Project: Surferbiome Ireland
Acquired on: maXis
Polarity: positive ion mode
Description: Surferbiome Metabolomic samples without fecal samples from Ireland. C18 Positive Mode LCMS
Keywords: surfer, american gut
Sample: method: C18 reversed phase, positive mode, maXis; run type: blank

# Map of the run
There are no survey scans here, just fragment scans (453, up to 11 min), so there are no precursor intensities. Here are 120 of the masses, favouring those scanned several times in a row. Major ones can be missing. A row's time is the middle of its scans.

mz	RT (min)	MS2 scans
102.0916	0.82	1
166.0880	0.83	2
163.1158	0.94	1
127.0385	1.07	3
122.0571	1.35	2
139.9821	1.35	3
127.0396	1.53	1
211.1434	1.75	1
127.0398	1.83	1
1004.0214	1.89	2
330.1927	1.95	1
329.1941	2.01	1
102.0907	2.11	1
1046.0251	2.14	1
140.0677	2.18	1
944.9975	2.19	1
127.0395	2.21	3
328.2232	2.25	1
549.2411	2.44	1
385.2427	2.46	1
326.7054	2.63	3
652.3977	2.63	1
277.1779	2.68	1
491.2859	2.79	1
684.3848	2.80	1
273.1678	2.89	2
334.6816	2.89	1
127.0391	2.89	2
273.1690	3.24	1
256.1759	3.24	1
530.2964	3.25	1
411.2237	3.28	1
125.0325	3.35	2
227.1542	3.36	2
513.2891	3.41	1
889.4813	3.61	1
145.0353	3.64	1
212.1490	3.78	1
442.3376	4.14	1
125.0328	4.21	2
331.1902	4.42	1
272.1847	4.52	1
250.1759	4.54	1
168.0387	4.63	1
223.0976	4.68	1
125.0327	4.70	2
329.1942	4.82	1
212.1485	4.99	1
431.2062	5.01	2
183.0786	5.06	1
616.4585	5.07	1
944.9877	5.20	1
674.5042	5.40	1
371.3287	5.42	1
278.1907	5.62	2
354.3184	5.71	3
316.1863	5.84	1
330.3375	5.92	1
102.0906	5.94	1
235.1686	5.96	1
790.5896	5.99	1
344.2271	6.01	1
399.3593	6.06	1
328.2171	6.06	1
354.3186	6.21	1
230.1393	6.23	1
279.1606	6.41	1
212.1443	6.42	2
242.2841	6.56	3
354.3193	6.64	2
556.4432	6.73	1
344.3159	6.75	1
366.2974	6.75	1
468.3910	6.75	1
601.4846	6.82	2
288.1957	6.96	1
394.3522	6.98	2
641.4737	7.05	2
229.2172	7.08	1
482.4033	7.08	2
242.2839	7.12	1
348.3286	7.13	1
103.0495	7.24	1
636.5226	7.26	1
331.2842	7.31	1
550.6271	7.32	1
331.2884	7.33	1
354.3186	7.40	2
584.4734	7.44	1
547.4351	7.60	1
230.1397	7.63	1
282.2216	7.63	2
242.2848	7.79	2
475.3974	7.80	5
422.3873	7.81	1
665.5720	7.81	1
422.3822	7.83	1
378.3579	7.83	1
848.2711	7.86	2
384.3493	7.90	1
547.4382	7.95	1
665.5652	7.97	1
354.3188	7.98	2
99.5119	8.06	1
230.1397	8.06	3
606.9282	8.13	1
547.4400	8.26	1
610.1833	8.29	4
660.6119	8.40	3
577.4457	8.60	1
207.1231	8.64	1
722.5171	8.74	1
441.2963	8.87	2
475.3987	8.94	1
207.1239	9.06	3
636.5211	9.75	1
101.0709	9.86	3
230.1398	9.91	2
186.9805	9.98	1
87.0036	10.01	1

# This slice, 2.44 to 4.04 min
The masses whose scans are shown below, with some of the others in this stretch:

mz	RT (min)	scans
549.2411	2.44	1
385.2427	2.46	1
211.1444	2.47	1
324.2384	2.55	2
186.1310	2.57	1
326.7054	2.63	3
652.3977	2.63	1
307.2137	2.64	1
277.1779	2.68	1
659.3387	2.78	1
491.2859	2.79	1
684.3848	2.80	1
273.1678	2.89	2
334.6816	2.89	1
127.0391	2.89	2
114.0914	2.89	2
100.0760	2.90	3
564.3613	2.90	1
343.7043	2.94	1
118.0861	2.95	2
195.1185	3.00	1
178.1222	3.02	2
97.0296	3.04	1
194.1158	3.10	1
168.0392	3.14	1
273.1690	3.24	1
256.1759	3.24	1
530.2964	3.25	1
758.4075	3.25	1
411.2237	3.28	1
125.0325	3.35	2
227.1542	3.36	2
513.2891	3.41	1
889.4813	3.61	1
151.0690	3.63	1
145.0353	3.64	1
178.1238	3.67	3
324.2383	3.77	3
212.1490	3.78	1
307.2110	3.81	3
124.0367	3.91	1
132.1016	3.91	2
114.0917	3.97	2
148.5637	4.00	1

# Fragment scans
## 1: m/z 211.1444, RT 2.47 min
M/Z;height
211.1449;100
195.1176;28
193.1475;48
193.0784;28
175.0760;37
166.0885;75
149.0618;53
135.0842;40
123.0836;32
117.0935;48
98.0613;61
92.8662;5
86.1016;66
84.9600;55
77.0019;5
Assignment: Best ion formula, uncertain: C11H19N2O2+. This spectrum alone may not be enough to confirm it. Some main peaks are unassigned, so the spectrum may be mixed.

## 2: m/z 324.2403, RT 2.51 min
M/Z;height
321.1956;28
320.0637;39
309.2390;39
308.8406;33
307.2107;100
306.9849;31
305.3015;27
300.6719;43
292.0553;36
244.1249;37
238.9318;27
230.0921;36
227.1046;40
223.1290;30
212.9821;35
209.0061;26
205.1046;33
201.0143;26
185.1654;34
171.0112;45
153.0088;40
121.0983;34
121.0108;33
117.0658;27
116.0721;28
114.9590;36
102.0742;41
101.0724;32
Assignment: By mass alone: 117.0658 C4H9N2O2+.

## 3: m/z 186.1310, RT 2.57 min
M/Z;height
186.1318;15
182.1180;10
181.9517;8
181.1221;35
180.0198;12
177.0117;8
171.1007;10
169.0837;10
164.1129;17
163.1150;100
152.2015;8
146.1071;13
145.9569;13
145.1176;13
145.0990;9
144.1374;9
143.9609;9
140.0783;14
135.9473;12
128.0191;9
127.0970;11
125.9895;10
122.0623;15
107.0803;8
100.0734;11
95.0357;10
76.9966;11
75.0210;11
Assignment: Unknown.

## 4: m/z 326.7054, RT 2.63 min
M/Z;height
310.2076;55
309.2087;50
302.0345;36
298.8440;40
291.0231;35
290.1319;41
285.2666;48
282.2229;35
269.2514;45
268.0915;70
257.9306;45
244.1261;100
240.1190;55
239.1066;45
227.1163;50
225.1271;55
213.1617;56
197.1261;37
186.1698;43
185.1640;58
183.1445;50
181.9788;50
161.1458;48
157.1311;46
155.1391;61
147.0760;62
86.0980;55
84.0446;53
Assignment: By mass alone: 84.0446 C4H6NO+. Often a marker: 84.0446 (glutamate or glutamine fragment); isomers are possible.

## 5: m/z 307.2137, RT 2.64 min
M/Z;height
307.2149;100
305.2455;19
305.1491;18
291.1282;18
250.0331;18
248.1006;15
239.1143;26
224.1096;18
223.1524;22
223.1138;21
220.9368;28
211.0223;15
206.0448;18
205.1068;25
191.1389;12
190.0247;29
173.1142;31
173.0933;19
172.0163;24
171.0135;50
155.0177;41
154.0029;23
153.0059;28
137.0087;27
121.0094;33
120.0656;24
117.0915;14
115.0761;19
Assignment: By mass alone: 117.0915 C6H13O2+, 115.0761 C6H11O2+.

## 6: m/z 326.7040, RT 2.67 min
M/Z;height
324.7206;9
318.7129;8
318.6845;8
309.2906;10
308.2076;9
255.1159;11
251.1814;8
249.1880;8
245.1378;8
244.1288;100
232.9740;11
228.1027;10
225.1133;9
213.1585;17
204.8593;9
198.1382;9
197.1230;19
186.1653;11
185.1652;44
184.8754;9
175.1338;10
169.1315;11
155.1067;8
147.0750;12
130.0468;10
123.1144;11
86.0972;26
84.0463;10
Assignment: By mass alone: 86.0972 C5H12N+. Often a marker: 86.0972 (leucine or isoleucine immonium); isomers are possible.

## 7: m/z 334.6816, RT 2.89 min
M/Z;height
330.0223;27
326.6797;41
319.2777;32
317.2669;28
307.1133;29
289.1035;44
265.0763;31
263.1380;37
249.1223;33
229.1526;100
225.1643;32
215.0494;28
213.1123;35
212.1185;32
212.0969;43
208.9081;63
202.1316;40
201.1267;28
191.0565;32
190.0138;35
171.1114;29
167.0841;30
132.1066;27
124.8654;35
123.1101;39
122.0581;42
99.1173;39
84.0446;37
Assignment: By mass alone: 99.1173 C7H15+, 84.0446 C4H6NO+. Often a marker: 84.0446 (glutamate or glutamine fragment); isomers are possible.

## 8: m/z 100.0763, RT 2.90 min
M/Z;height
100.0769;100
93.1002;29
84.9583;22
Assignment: Best ion formula, uncertain: C5H10NO+. A better scan would help confirm this.

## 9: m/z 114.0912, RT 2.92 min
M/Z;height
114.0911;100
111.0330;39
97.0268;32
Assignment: Best ion formula, uncertain: C6H12NO+. Another ion of the same compound would help confirm this.

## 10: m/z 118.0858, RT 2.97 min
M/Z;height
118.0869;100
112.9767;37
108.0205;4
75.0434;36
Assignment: Best ion formula, uncertain: C5H12NO2+. A better scan would help confirm this.

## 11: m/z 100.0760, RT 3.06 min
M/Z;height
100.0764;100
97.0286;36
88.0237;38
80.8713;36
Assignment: Best ion formula, uncertain: C5H10NO+.

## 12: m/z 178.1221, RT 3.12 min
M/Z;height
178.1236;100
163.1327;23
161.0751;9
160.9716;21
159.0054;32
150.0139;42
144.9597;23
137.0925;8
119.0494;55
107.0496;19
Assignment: By mass alone: 107.0496 C7H7O+.

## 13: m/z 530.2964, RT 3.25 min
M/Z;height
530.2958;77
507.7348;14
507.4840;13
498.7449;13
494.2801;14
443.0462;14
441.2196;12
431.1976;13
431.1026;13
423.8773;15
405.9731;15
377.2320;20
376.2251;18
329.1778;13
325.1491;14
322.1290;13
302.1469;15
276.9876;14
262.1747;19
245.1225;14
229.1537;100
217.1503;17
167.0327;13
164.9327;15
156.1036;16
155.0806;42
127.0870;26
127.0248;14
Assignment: By mass alone: 127.0870 C6H11N2O+.

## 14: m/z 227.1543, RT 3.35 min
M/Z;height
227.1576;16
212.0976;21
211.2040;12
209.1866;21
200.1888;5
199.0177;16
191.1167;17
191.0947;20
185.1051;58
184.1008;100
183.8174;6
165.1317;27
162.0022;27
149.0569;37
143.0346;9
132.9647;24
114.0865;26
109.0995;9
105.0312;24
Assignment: Ion formula C15H19N2+; adduct and structure open. Some main peaks are unassigned, so the spectrum may be mixed.

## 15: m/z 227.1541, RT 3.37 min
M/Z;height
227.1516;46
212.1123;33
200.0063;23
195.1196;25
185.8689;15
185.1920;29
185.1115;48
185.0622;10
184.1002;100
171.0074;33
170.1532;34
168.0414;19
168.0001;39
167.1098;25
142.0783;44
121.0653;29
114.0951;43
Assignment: Likely N-Isopropyl-N-phenyl-p-phenylenediamine, CC(C)Nc1ccc(Nc2ccccc2)cc1 (C15H18N2, [M+H]+). Some main peaks are unassigned, so the spectrum may be mixed.

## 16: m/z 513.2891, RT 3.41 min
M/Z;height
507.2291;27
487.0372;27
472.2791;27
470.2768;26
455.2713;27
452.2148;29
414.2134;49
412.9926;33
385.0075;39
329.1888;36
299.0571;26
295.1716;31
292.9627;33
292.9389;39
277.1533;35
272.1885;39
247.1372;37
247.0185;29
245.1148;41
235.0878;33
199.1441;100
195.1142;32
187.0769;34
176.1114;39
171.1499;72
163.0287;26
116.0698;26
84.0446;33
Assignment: By mass alone: 171.1499 C9H19N2O+, 116.0698 C5H10NO2+, 84.0446 C4H6NO+. Often a marker: 84.0446 (glutamate or glutamine fragment); isomers are possible.

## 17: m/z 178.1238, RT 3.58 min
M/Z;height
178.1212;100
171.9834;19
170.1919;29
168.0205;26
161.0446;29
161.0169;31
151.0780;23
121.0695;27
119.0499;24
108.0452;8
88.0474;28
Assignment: Best ion formula, uncertain: C11H16NO+. A better scan would help confirm this. Some main peaks are unassigned, so the spectrum may be mixed.

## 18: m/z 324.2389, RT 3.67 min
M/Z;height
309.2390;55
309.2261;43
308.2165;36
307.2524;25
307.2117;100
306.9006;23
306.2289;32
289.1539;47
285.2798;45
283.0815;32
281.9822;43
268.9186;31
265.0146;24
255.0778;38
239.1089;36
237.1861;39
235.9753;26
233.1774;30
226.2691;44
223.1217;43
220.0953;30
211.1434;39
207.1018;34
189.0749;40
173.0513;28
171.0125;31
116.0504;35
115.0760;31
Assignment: Neutral losses: NH3 to 307.2117, H2O to 306.2289. By mass alone: 116.0504 C8H6N+, 115.0760 C6H11O2+.

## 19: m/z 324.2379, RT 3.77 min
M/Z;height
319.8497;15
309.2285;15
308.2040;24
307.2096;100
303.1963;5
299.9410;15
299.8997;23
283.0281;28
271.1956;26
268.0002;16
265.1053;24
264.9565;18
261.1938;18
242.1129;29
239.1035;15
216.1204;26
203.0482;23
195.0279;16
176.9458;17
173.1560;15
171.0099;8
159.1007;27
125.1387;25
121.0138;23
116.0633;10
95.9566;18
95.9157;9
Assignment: Neutral losses: NH3 to 307.2096. Candidate ion formulas, none certain: C15H34NO6+, score 0.34.

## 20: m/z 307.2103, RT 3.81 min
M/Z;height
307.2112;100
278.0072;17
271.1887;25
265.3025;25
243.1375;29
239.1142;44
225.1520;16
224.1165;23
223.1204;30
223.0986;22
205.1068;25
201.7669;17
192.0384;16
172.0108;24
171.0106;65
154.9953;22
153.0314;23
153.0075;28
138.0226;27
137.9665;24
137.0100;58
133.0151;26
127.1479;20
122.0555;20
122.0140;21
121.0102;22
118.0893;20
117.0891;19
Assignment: Neutral losses: 2 H2O to 271.1887. By mass alone: 127.1479 C9H19+.

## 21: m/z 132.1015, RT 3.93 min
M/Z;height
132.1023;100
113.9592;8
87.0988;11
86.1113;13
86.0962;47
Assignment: Tentatively Leucine, CC(C)CC(N)C(=O)O or a related isomer (C6H13NO2, [M+H]+). Likely class: Carboxylic acids and derivatives.
Peak formulas, by exact mass: 132.1023 precursor; 86.0962 C5H12N+

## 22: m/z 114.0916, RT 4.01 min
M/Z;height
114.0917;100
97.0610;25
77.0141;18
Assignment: Best ion formula, uncertain: C6H12NO+. Another ion of the same compound would help confirm this.

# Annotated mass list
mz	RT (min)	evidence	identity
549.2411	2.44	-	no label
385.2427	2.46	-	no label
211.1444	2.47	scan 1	tentatively C11H19N2O2+ (the spectrum may be mixed)
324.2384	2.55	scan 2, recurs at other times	no label (perhaps background, or a peak's tail)
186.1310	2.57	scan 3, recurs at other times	no label (perhaps background, or a peak's tail)
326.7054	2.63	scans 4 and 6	no label
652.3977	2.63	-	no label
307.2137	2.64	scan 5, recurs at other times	no label (perhaps background, or a peak's tail)
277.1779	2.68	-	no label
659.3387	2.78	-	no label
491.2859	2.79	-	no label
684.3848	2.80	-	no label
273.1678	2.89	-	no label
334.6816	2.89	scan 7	no label
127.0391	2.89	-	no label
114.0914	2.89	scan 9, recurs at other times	tentatively C6H12NO+ (perhaps background, or a peak's tail)
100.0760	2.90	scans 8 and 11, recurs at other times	tentatively C5H10NO+ (perhaps background, or a peak's tail)
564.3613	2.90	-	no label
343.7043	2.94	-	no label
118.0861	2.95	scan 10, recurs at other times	tentatively C5H12NO2+ (perhaps background, or a peak's tail)
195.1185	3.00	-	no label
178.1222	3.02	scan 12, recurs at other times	no label (perhaps background, or a peak's tail)
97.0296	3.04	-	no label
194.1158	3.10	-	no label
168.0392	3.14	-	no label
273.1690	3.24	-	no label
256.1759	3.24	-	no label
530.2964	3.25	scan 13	no label
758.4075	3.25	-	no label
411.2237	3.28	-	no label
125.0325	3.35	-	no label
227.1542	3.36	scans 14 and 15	likely N-Isopropyl-N-phenyl-p-phenylenediamine, C15H18N2 [M+H]+ (the spectrum may be mixed), usually a lab contaminant
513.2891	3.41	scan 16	no label
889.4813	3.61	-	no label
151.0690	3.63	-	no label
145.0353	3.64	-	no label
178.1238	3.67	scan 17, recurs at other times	tentatively C11H16NO+ (the spectrum may be mixed) (perhaps background, or a peak's tail)
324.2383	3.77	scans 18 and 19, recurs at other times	no label (perhaps background, or a peak's tail)
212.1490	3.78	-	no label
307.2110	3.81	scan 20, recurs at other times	no label (perhaps background, or a peak's tail)
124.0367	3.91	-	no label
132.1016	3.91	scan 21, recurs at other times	tentatively Leucine or an isomer, C6H13NO2 [M+H]+ (perhaps background, or a peak's tail)
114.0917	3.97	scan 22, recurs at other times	tentatively C6H12NO+ (perhaps background, or a peak's tail)
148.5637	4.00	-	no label